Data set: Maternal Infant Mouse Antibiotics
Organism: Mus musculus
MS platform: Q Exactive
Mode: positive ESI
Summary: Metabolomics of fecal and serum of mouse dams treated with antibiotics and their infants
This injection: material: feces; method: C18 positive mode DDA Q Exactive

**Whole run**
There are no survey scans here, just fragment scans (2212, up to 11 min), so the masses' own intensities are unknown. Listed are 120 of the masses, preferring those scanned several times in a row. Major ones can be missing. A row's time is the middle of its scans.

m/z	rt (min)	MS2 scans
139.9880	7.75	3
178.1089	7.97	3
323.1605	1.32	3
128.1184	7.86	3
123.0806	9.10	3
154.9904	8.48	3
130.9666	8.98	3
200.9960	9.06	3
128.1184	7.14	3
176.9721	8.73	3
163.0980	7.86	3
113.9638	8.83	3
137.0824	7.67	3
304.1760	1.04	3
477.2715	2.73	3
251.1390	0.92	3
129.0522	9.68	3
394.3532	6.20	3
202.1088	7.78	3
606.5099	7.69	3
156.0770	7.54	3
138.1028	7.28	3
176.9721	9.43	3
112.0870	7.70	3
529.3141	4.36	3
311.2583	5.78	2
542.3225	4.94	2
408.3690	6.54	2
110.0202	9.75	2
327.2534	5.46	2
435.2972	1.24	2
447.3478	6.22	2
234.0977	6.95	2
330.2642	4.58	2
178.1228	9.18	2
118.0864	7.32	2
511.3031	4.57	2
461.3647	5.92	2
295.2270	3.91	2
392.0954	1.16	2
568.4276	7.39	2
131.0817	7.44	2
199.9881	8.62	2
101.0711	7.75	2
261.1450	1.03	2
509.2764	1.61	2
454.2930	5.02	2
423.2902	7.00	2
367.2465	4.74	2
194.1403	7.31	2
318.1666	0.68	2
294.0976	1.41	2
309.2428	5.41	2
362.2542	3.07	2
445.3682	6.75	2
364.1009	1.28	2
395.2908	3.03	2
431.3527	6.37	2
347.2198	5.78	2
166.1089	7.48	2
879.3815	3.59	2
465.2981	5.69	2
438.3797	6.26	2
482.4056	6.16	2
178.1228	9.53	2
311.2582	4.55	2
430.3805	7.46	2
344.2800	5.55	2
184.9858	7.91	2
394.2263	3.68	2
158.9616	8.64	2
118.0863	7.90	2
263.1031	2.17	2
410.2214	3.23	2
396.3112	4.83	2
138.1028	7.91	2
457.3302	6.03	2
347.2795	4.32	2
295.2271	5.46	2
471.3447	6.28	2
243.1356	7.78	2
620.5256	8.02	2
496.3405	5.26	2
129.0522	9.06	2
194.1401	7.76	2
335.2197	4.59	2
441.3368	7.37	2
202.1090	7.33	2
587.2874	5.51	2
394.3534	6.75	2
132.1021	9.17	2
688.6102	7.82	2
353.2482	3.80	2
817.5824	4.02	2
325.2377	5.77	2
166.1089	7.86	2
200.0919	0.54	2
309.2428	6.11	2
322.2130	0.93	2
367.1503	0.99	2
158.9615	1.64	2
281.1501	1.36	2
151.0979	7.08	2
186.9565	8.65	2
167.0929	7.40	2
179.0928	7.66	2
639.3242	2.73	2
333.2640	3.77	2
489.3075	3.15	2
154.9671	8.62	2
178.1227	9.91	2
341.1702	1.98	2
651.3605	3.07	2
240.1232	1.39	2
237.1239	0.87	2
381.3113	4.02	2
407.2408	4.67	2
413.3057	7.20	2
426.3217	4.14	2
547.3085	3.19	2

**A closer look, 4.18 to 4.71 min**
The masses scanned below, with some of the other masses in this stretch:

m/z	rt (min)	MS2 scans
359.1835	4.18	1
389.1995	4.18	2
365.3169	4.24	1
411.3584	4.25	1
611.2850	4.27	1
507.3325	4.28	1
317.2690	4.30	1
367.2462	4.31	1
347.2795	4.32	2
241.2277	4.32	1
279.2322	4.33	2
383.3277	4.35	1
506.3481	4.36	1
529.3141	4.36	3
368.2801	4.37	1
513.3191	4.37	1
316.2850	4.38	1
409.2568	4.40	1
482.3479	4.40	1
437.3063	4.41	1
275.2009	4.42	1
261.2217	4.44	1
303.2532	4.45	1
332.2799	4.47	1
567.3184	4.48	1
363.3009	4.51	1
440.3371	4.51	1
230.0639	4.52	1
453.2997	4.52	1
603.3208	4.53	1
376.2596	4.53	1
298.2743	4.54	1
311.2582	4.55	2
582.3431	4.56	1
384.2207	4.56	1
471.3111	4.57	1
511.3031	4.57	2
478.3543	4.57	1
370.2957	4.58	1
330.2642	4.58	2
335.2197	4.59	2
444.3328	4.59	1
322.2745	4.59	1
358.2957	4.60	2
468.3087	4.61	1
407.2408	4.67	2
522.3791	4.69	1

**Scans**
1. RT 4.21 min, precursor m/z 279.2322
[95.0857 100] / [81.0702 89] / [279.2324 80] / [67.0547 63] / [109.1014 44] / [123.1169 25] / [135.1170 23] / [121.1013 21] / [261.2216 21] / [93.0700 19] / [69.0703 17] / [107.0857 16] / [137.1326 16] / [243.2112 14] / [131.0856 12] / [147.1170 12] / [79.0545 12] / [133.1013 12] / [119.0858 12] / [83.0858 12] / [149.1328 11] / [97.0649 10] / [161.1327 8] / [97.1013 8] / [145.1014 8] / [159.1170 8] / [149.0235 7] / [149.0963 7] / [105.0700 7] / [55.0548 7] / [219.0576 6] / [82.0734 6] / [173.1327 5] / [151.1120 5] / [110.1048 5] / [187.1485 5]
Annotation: Ion formula C18H31O2+; adduct and structure open. Likely class: Fatty Acyls.
Peak assignments:
- 55.0548: C4H7+
- 67.0547: C5H7+
- 69.0703: C5H9+
- 79.0545: C6H7+
- 81.0702: C6H9+ loss of C12H22O2
- 83.0858: C6H11+ loss of C12H20O2
- 93.0700: C7H9+ loss of C11H22O2
- 95.0857: C7H11+ loss of C11H20O2
- 97.0649: C6H9O+ loss of C12H22O
- 97.1013: C7H13+ loss of C11H18O2
- 105.0700: C8H9+ loss of C10H22O2
- 107.0857: C8H11+ loss of C10H20O2
- 109.1014: C8H13+ loss of C10H18O2
- 119.0858: C9H11+ loss of C9H20O2
- 123.1169: C9H15+ loss of C9H16O2
- 131.0856: C10H11+
- 133.1013: C10H13+ loss of C8H18O2
- 135.1170: C10H15+ loss of C8H16O2
- 137.1326: C10H17+ loss of C8H14O2
- 145.1014: C11H13+
- 147.1170: C11H15+ loss of C7H16O2
- 149.0963: C10H13O+ loss of C8H18O
- 149.1328: C11H17+ loss of C7H14O2
- 151.1120: C10H15O+ loss of C8H16O
- 161.1327: C12H17+ loss of C6H14O2
- 243.2112: C18H27+ loss of 2 H2O
- 261.2216: C18H29O+ loss of H2O
- 279.2324: precursor

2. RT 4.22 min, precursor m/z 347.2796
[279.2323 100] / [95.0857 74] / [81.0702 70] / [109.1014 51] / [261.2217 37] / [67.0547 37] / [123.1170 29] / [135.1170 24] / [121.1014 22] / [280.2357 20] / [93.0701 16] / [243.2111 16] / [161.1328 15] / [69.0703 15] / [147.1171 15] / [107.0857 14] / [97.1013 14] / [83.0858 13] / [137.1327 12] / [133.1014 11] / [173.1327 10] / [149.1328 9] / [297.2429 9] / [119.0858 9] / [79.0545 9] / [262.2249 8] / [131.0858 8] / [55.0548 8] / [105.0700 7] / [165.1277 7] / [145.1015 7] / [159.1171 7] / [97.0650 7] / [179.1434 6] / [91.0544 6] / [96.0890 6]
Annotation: C19H39O5+; most likely C19H38O5 as [M+H]+. No structure assigned. Likely class: Fatty Acyls.
Chance of each structure for C19H38O5 [M+H]+:
- methyl 9,10,18-trihydroxyoctadecanoate, COC(=O)CCCCCCCC(O)C(O)CCCCCCCCO (4%)
- 9,18-dihydroxy-10-methoxyoctadecanoic acid, COC(CCCCCCCCO)C(O)CCCCCCCC(=O)O (4%)
- 10,18-dihydroxy-9-methoxyoctadecanoic acid, COC(CCCCCCCC(=O)O)C(O)CCCCCCCCO (4%)
- none of these (88%)
Peak assignments:
- 55.0548: C4H7+
- 67.0547: C5H7+
- 69.0703: C5H9+
- 79.0545: C6H7+
- 81.0702: C6H9+
- 83.0858: C6H11+
- 91.0544: C7H7+
- 93.0701: C7H9+
- 95.0857: C7H11+
- 97.0650: C6H9O+
- 97.1013: C7H13+
- 105.0700: C8H9+
- 107.0857: C8H11+
- 109.1014: C8H13+
- 119.0858: C9H11+
- 123.1170: C9H15+
- 131.0858: C10H11+
- 133.1014: C10H13+
- 135.1170: C10H15+
- 137.1327: C10H17+
- 145.1015: C11H13+
- 147.1171: C11H15+
- 149.1328: C11H17+
- 159.1171: C12H15+
- 161.1328: C12H17+
- 165.1277: C11H17O+
- 173.1327: C13H17+
- 179.1434: C12H19O+
- 243.2111: C18H27+
- 261.2217: C18H29O+
- 279.2323: C18H31O2+
- 297.2429: C18H33O3+

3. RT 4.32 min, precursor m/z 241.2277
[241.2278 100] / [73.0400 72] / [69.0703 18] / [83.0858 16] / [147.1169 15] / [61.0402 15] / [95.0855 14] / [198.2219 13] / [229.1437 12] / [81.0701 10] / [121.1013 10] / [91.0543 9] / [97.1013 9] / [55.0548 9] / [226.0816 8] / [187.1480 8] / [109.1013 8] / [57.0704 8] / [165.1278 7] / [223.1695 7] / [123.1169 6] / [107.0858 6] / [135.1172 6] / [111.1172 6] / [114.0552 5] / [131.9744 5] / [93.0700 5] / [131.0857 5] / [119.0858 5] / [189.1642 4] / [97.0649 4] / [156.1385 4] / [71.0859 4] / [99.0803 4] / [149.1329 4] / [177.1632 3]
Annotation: C14H29N2O+; most likely C14H28N2O as [M+H]+. No structure assigned.
Peak assignments:
- 55.0548: C4H7+ loss of C10H22N2O
- 57.0704: C4H9+ loss of C10H20N2O
- 69.0703: C5H9+ loss of C9H20N2O
- 71.0859: C5H11+ loss of C9H18N2O
- 73.0400: C2H5N2O+ loss of C12H24
- 81.0701: C6H9+ loss of C8H20N2O
- 83.0858: C6H11+ loss of C8H18N2O
- 91.0543: C7H7+
- 93.0700: C7H9+
- 95.0855: C7H11+ loss of C7H18N2O
- 97.0649: C6H9O+ loss of C8H20N2
- 97.1013: C7H13+ loss of C7H16N2O
- 99.0803: C6H11O+ loss of C8H18N2
- 107.0858: C8H11+
- 109.1013: C8H13+ loss of C6H16N2O
- 111.1172: C8H15+ loss of C6H14N2O
- 119.0858: C9H11+
- 123.1169: C9H15+ loss of C5H14N2O
- 131.0857: C10H11+
- 149.1329: C11H17+
- 156.1385: C9H18NO+ loss of C5H11N
- 177.1632: C13H21+
- 198.2219: C13H28N+ loss of HNCO
- 241.2278: precursor

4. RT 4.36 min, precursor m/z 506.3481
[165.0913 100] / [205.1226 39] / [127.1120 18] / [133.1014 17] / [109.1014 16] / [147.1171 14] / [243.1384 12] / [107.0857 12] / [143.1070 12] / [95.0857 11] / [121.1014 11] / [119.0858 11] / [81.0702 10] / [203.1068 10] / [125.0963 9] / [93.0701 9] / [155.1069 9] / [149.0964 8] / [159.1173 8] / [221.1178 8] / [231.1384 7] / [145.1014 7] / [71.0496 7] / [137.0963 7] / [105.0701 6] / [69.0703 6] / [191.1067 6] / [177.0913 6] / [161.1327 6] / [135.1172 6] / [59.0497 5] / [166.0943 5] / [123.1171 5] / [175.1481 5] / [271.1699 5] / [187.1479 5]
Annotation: Ion formula C29H48NO6+; adduct and structure open. Likely class: Prenol lipids.
Peak assignments:
- 59.0497: C3H7O+
- 69.0703: C5H9+
- 71.0496: C4H7O+
- 81.0702: C6H9+
- 93.0701: C7H9+
- 95.0857: C7H11+
- 105.0701: C8H9+
- 107.0857: C8H11+
- 109.1014: C8H13+
- 119.0858: C9H11+
- 123.1171: C9H15+
- 125.0963: C8H13O+
- 127.1120: C8H15O+
- 133.1014: C10H13+
- 135.1172: C10H15+
- 137.0963: C9H13O+
- 143.1070: C8H15O2+
- 145.1014: C11H13+
- 147.1171: C11H15+
- 149.0964: C10H13O+
- 155.1069: C9H15O2+
- 159.1173: C12H15+
- 161.1327: C12H17+
- 165.0913: C10H13O2+
- 175.1481: C13H19+
- 177.0913: C11H13O2+
- 187.1479: C14H19+
- 191.1067: C12H15O2+
- 203.1068: C13H15O2+
- 205.1226: C13H17O2+
- 221.1178: C13H17O3+
- 231.1384: C15H19O2+
- 243.1384: C16H19O2+
- 271.1699: C18H23O2+

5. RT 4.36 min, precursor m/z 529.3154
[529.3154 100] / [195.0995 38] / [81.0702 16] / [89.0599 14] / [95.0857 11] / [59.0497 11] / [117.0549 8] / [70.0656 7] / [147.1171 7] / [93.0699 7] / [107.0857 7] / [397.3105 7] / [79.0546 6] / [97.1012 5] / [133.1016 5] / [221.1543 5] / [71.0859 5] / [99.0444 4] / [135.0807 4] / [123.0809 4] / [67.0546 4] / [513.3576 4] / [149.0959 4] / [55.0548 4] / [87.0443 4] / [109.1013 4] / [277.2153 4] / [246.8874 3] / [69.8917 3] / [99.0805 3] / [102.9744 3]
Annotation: Fragments with one fitting formula: 149.0959 C10H13O+, 147.1171 C11H15+, 135.0807 C9H11O+, 133.1016 C10H13+, 123.0809 C8H11O+, 117.0549 C5H9O3+, 109.1013 C8H13+, 107.0857 C8H11+, 99.0805 C6H11O+, 99.0444 C5H7O2+, 97.1012 C7H13+, 95.0857 C7H11+, 93.0699 C7H9+, 89.0599 C4H9O2+, 87.0443 C4H7O2+, 81.0702 C6H9+, 79.0546 C6H7+, 71.0859 C5H11+, 70.0656 C4H8N+, 67.0546 C5H7+, 59.0497 C3H7O+. Often a marker: 89.0599 (polyethylene glycol unit), 70.0656 (proline immonium); isomers are possible.

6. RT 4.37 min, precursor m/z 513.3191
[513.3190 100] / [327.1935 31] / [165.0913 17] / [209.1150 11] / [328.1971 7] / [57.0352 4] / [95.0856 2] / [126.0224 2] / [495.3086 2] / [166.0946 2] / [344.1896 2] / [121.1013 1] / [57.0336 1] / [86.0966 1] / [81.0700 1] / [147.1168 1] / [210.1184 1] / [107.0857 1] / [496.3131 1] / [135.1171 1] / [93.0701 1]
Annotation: C29H46NaO6+; most likely C29H46O6 as [M+Na]+. No structure assigned.
Peak assignments:
- 57.0336: C3H5O+
- 95.0856: C7H11+
- 165.0913: C10H13O2+
- 209.1150: C10H18NaO3+
- 327.1935: C19H28NaO3+ loss of C10H18O3
- 495.3086: C29H44NaO5+ loss of H2O
- 513.3190: precursor

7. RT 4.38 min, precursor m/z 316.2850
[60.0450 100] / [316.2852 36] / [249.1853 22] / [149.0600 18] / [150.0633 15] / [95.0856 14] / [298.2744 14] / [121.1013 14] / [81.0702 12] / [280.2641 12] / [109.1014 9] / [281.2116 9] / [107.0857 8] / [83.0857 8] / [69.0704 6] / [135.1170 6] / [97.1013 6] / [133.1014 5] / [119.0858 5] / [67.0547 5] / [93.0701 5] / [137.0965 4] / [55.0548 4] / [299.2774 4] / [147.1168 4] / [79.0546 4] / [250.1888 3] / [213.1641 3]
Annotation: C18H38NO3+; most likely C18H37NO3 as [M+H]+. No structure assigned.
Peak assignments:
- 60.0450: C2H6NO+
- 67.0547: C5H7+
- 69.0704: C5H9+
- 81.0702: C6H9+
- 83.0857: C6H11+
- 93.0701: C7H9+
- 95.0856: C7H11+
- 97.1013: C7H13+
- 107.0857: C8H11+
- 109.1014: C8H13+
- 119.0858: C9H11+
- 133.1014: C10H13+
- 135.1170: C10H15+
- 137.0965: C9H13O+
- 280.2641: C18H34NO+ loss of 2 H2O
- 298.2744: C18H36NO2+ loss of H2O
- 316.2852: precursor

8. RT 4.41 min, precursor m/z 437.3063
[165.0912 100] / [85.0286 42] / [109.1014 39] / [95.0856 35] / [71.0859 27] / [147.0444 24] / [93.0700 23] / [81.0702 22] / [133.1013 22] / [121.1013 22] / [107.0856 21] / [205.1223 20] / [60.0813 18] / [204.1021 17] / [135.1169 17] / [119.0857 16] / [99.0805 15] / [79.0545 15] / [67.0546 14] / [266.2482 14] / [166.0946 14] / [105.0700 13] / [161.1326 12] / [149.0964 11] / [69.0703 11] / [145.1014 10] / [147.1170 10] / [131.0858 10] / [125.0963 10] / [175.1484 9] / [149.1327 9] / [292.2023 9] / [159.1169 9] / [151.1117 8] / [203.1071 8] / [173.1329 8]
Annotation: Ion formula C29H41O3+; adduct and structure open.
Peak assignments:
- 67.0546: C5H7+
- 69.0703: C5H9+
- 71.0859: C5H11+
- 79.0545: C6H7+
- 81.0702: C6H9+
- 85.0286: C4H5O2+
- 93.0700: C7H9+
- 95.0856: C7H11+
- 99.0805: C6H11O+
- 105.0700: C8H9+
- 107.0856: C8H11+
- 109.1014: C8H13+
- 119.0857: C9H11+
- 125.0963: C8H13O+
- 131.0858: C10H11+
- 133.1013: C10H13+
- 135.1169: C10H15+
- 145.1014: C11H13+
- 147.0444: C9H7O2+
- 147.1170: C11H15+
- 149.0964: C10H13O+
- 149.1327: C11H17+
- 151.1117: C10H15O+
- 159.1169: C12H15+
- 161.1326: C12H17+
- 165.0912: C10H13O2+
- 173.1329: C13H17+
- 175.1484: C13H19+
- 203.1071: C13H15O2+
- 205.1223: C13H17O2+

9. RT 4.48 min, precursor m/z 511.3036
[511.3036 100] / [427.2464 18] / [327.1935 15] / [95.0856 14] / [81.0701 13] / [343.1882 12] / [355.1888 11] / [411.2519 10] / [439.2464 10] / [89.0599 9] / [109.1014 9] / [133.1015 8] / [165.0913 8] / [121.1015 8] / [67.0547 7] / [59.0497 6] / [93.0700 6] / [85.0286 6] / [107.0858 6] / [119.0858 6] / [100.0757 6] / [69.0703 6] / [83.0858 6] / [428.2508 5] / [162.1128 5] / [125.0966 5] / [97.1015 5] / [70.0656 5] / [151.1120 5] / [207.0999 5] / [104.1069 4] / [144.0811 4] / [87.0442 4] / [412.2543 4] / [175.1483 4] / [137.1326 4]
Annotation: Fragments with one fitting formula: 165.0913 C10H13O2+, 162.1128 C7H16NO3+, 151.1120 C10H15O+, 144.0811 C10H10N+, 137.1326 C10H17+, 133.1015 C10H13+, 125.0966 C8H13O+, 119.0858 C9H11+, 109.1014 C8H13+, 107.0858 C8H11+, 104.1069 C5H14NO+, 100.0757 C5H10NO+, 97.1015 C7H13+, 95.0856 C7H11+, 93.0700 C7H9+, 89.0599 C4H9O2+, 87.0442 C4H7O2+, 85.0286 C4H5O2+, 83.0858 C6H11+, 81.0701 C6H9+, 70.0656 C4H8N+, 69.0703 C5H9+, 67.0547 C5H7+, 59.0497 C3H7O+. Often a marker: 104.1069 (choline), 89.0599 (polyethylene glycol unit), 70.0656 (proline immonium); isomers are possible.

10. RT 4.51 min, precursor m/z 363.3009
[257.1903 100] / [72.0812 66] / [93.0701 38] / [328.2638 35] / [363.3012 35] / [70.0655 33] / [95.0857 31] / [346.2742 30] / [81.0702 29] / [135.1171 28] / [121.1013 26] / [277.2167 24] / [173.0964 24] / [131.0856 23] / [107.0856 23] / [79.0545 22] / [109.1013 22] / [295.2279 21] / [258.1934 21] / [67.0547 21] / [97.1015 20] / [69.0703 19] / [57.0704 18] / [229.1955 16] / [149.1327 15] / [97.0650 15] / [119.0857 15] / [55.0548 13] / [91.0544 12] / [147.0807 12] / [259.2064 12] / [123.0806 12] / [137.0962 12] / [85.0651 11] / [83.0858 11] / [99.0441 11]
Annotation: Best ion formula, uncertain: C22H39N2O2+.
Peak assignments:
- 55.0548: C4H7+
- 57.0704: C4H9+
- 67.0547: C5H7+
- 69.0703: C5H9+
- 70.0655: C4H8N+
- 72.0812: C4H10N+
- 79.0545: C6H7+
- 81.0702: C6H9+
- 83.0858: C6H11+
- 85.0651: C5H9O+
- 91.0544: C7H7+
- 93.0701: C7H9+
- 95.0857: C7H11+
- 97.0650: C6H9O+
- 97.1015: C7H13+
- 99.0441: C5H7O2+
- 107.0856: C8H11+
- 109.1013: C8H13+
- 119.0857: C9H11+
- 123.0806: C8H11O+
- 131.0856: C10H11+
- 135.1171: C10H15+
- 137.0962: C9H13O+
- 147.0807: C10H11O+
- 149.1327: C11H17+
- 173.0964: C12H13O+
- 229.1955: C17H25+ loss of C5H14N2O2
- 259.2064: C18H27O+ loss of C4H12N2O
- 277.2167: C18H29O2+ loss of C4H10N2
- 328.2638: C22H34NO+ loss of H2O + NH3
- 346.2742: C22H36NO2+ loss of NH3
- 363.3012: precursor

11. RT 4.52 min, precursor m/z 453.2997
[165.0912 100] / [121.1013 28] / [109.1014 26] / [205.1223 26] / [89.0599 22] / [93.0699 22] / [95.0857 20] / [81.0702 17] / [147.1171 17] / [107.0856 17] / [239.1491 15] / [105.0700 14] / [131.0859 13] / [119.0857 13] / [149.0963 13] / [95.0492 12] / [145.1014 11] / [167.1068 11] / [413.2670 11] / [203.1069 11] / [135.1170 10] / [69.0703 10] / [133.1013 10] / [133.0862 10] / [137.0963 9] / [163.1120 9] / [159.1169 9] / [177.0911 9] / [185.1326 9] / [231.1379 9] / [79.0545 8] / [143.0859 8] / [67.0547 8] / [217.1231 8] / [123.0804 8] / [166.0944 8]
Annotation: Ion formula C29H41O4+; adduct and structure open. Likely class: Prenol lipids.
Peak assignments:
- 67.0547: C5H7+
- 69.0703: C5H9+
- 79.0545: C6H7+
- 81.0702: C6H9+
- 93.0699: C7H9+
- 95.0492: C6H7O+
- 95.0857: C7H11+
- 105.0700: C8H9+
- 107.0856: C8H11+
- 109.1014: C8H13+
- 119.0857: C9H11+
- 123.0804: C8H11O+
- 131.0859: C10H11+
- 133.1013: C10H13+
- 135.1170: C10H15+
- 137.0963: C9H13O+
- 143.0859: C11H11+
- 145.1014: C11H13+
- 147.1171: C11H15+
- 149.0963: C10H13O+
- 159.1169: C12H15+
- 163.1120: C11H15O+
- 165.0912: C10H13O2+
- 167.1068: C10H15O2+
- 177.0911: C11H13O2+
- 185.1326: C14H17+
- 203.1069: C13H15O2+
- 205.1223: C13H17O2+
- 217.1231: C14H17O2+
- 231.1379: C15H19O2+

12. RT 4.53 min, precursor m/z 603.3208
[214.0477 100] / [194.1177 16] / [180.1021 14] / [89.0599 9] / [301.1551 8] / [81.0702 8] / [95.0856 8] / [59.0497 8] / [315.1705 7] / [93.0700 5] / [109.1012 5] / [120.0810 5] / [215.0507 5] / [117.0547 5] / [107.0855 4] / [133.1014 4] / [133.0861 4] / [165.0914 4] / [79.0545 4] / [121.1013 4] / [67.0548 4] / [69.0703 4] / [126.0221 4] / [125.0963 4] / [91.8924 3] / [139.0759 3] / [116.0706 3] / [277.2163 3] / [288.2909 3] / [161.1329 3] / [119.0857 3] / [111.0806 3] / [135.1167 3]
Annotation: Fragments with one fitting formula: 120.0810 C8H10N+, 109.1012 C8H13+, 95.0856 C7H11+, 93.0700 C7H9+, 89.0599 C4H9O2+, 81.0702 C6H9+, 59.0497 C3H7O+.

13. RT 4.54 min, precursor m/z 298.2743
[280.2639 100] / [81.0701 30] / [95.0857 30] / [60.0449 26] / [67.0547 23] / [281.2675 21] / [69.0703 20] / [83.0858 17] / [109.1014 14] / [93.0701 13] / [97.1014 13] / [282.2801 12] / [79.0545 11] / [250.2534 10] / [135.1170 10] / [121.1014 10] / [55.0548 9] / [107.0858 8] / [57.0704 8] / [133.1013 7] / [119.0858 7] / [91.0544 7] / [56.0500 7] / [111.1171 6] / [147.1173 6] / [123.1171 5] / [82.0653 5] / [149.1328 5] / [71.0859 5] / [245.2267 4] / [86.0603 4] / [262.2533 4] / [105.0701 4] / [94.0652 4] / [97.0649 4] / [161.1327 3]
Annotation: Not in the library, but it fragments like SPB 17:1;O2 offset by +12.0000 = +C. So [M+H]+ of C18H35NO2. Treat the relationship as a lead only.
Peak assignments:
- 55.0548: C4H7+
- 56.0500: C3H6N+
- 57.0704: C4H9+
- 60.0449: C2H6NO+
- 67.0547: C5H7+
- 69.0703: C5H9+
- 71.0859: C5H11+
- 79.0545: C6H7+
- 81.0701: C6H9+
- 82.0653: C5H8N+
- 83.0858: C6H11+
- 86.0603: C4H8NO+
- 91.0544: C7H7+
- 93.0701: C7H9+
- 94.0652: C6H8N+
- 95.0857: C7H11+
- 97.0649: C6H9O+
- 97.1014: C7H13+
- 105.0701: C8H9+
- 107.0858: C8H11+
- 109.1014: C8H13+ loss of C10H23NO2
- 111.1171: C8H15+ loss of C10H21NO2
- 119.0858: C9H11+
- 123.1171: C9H15+ loss of C9H21NO2
- 133.1013: C10H13+
- 135.1170: C10H15+
- 147.1173: C11H15+
- 149.1328: C11H17+
- 161.1327: C12H17+
- 250.2534: C17H32N+ loss of CH4O2
- 262.2533: C18H32N+ loss of 2 H2O
- 280.2639: C18H34NO+ loss of H2O

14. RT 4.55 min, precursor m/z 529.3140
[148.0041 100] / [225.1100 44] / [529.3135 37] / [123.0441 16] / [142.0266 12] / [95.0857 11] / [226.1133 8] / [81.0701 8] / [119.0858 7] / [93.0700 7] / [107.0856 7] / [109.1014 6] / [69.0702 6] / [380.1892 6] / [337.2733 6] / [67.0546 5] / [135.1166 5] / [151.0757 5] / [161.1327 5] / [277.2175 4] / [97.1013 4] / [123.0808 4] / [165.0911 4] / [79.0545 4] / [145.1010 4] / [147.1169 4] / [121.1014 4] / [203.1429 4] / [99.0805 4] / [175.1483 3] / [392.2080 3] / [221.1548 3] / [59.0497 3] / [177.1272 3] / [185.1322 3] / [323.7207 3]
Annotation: Fragments with one fitting formula: 123.0441 C7H7O2+, 119.0858 C9H11+, 109.1014 C8H13+, 107.0856 C8H11+, 95.0857 C7H11+, 93.0700 C7H9+, 81.0701 C6H9+, 69.0702 C5H9+.

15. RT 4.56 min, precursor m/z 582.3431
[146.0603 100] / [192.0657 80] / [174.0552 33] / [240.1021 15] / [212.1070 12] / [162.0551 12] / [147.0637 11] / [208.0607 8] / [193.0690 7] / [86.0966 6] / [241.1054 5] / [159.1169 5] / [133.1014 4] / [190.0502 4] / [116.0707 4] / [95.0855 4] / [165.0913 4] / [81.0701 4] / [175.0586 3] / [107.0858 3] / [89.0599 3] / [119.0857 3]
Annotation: Ion formula C34H48NO7+; adduct and structure open. Likely class: Steroids and steroid derivatives.
Peak assignments:
- 86.0966: C5H12N+
- 116.0707: C5H10NO2+
- 133.1014: C10H13+
- 146.0603: C9H8NO+
- 159.1169: C12H15+
- 162.0551: C9H8NO2+
- 174.0552: C10H8NO2+
- 190.0502: C10H8NO3+
- 192.0657: C10H10NO3+
- 208.0607: C10H10NO4+
- 212.1070: C14H14NO+
- 240.1021: C15H14NO2+

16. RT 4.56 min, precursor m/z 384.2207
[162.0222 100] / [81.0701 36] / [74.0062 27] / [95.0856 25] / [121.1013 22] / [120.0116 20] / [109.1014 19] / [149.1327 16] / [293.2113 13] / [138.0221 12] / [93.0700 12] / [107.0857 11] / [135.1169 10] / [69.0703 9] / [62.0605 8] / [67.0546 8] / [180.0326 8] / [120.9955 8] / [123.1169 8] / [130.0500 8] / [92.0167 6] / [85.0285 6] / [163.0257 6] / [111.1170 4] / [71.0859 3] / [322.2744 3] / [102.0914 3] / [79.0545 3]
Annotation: Ion formula C20H34NO4S+; adduct and structure open.
Peak assignments:
- 62.0605: C2H8NO+
- 67.0546: C5H7+
- 69.0703: C5H9+
- 74.0062: C2H4NS+
- 81.0701: C6H9+
- 85.0285: C4H5O2+
- 92.0167: C2H6NOS+
- 93.0700: C7H9+
- 95.0856: C7H11+
- 107.0857: C8H11+
- 109.1014: C8H13+
- 120.0116: C3H6NO2S+
- 120.9955: C3H5O3S+
- 123.1169: C9H15+
- 130.0500: C5H8NO3+
- 135.1169: C10H15+
- 138.0221: C3H8NO3S+
- 149.1327: C11H17+
- 162.0222: C5H8NO3S+
- 180.0326: C5H10NO4S+
- 293.2113: C18H29O3+ loss of C2H5NOS

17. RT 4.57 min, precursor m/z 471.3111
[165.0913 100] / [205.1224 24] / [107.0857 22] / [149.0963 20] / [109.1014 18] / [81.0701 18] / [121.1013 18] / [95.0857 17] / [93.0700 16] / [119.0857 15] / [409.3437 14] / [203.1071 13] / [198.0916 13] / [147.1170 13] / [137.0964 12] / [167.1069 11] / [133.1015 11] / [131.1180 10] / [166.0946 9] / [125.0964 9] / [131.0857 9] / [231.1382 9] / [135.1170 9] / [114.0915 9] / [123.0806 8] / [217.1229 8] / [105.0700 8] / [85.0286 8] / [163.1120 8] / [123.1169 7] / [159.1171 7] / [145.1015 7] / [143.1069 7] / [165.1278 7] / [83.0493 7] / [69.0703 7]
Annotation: Ion formula C29H43O5+; adduct and structure open.
Peak assignments:
- 69.0703: C5H9+
- 81.0701: C6H9+
- 83.0493: C5H7O+
- 85.0286: C4H5O2+
- 93.0700: C7H9+
- 95.0857: C7H11+
- 105.0700: C8H9+
- 107.0857: C8H11+
- 109.1014: C8H13+
- 119.0857: C9H11+
- 123.0806: C8H11O+
- 123.1169: C9H15+
- 125.0964: C8H13O+
- 131.0857: C10H11+
- 133.1015: C10H13+
- 135.1170: C10H15+
- 137.0964: C9H13O+
- 143.1069: C8H15O2+
- 145.1015: C11H13+
- 147.1170: C11H15+
- 149.0963: C10H13O+
- 159.1171: C12H15+
- 163.1120: C11H15O+
- 165.0913: C10H13O2+
- 165.1278: C11H17O+
- 167.1069: C10H15O2+
- 203.1071: C13H15O2+
- 205.1224: C13H17O2+
- 217.1229: C14H17O2+
- 231.1382: C15H19O2+

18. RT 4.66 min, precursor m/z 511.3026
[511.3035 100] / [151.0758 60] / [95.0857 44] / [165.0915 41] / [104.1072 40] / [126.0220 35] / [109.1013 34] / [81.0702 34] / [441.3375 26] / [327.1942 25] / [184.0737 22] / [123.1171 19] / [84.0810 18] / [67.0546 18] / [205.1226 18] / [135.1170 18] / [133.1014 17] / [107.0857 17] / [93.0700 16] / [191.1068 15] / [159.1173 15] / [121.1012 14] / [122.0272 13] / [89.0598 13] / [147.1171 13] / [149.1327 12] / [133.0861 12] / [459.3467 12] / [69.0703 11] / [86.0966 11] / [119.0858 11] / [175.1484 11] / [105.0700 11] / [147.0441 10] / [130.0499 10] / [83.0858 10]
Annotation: Fragments with one fitting formula: 165.0915 C10H13O2+, 159.1173 C12H15+, 151.0758 C9H11O2+, 149.1327 C11H17+, 147.1171 C11H15+, 135.1170 C10H15+, 133.1014 C10H13+, 133.0861 C6H13O3+, 130.0499 C5H8NO3+, 123.1171 C9H15+, 119.0858 C9H11+, 109.1013 C8H13+, 107.0857 C8H11+, 105.0700 C8H9+, 104.1072 C5H14NO+, 95.0857 C7H11+, 93.0700 C7H9+, 89.0598 C4H9O2+, 86.0966 C5H12N+, 84.0810 C5H10N+, 83.0858 C6H11+, 81.0702 C6H9+, 69.0703 C5H9+, 67.0546 C5H7+. Often a marker: 133.0861 (polyethylene glycol unit), 104.1072 (choline), 89.0598 (polyethylene glycol unit); isomers are possible. Candidate ion formulas, none certain: C26H43N2O8+ 0.12.

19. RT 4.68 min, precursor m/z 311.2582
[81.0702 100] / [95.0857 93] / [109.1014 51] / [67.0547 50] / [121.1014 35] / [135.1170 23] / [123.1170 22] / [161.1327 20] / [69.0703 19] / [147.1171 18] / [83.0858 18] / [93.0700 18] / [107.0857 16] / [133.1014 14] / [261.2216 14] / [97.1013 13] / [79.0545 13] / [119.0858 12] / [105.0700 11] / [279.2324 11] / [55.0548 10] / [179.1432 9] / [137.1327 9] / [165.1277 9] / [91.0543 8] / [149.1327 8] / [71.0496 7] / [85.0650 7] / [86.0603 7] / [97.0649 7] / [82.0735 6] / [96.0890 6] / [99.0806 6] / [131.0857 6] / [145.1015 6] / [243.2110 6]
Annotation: Ion formula C19H35O3+; adduct and structure open. Likely class: Fatty Acyls.
Peak assignments:
- 55.0548: C4H7+
- 67.0547: C5H7+
- 69.0703: C5H9+
- 71.0496: C4H7O+
- 79.0545: C6H7+
- 81.0702: C6H9+
- 83.0858: C6H11+
- 85.0650: C5H9O+
- 91.0543: C7H7+
- 93.0700: C7H9+
- 95.0857: C7H11+
- 97.0649: C6H9O+
- 97.1013: C7H13+
- 99.0806: C6H11O+
- 105.0700: C8H9+
- 107.0857: C8H11+
- 109.1014: C8H13+
- 119.0858: C9H11+
- 123.1170: C9H15+ loss of C10H20O3
- 131.0857: C10H11+
- 133.1014: C10H13+
- 135.1170: C10H15+ loss of C9H20O3
- 137.1327: C10H17+ loss of C9H18O3
- 145.1015: C11H13+
- 147.1171: C11H15+
- 149.1327: C11H17+ loss of C8H18O3
- 161.1327: C12H17+
- 165.1277: C11H17O+ loss of C8H18O2
- 179.1432: C12H19O+ loss of C7H16O2
- 243.2110: C18H27+
- 261.2216: C18H29O+
- 279.2324: C18H31O2+ loss of CH4O

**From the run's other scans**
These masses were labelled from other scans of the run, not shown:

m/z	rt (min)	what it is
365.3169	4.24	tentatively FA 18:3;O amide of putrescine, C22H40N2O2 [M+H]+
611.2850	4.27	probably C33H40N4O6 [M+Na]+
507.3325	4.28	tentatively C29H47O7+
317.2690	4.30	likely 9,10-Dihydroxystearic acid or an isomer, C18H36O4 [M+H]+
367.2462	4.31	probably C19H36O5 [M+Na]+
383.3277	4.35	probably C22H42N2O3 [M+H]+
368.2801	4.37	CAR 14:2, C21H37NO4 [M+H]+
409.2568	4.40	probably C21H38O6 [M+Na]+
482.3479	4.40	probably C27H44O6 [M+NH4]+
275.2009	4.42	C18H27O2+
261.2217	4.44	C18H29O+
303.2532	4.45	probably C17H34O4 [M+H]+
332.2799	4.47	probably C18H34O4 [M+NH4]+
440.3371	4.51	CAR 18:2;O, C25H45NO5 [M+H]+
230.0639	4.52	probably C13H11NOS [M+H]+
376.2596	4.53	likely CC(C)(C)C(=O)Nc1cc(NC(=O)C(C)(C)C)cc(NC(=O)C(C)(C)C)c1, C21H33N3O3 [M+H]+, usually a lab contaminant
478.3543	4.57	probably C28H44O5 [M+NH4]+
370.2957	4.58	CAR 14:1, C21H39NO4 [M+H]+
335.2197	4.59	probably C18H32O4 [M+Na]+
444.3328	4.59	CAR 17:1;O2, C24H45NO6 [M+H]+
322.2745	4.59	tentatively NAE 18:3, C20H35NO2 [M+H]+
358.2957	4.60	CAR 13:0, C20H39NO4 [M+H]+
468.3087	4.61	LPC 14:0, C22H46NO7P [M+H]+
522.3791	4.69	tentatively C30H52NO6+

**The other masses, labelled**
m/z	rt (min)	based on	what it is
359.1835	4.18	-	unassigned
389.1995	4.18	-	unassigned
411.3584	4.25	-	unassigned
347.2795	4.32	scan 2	probably C19H38O5 [M+H]+
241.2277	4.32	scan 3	probably C14H28N2O [M+H]+
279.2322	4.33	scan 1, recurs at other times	C18H31O2+ (perhaps background, or a peak's tail)
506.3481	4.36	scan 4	C29H48NO6+
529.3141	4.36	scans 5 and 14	unassigned
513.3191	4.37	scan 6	probably C29H46O6 [M+Na]+
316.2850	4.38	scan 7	probably C18H37NO3 [M+H]+
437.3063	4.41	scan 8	C29H41O3+
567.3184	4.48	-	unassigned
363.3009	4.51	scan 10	tentatively C22H39N2O2+
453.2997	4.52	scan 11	C29H41O4+
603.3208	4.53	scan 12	unassigned
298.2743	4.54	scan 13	probably C18H35NO2 [M+H]+
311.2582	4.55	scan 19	C19H35O3+
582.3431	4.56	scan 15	C34H48NO7+
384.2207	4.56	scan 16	C20H34NO4S+
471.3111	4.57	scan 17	C29H43O5+
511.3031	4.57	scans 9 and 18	unassigned
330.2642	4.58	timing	probably [M+NH4]+ of the molecule that gives 335.2197 (C18H32O4)
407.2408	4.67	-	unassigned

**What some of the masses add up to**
- At 4.59 min, 2 masses probably come from one molecule, C18H32O4: 335.2197 [M+Na]+ and 330.2642 [M+NH4]+.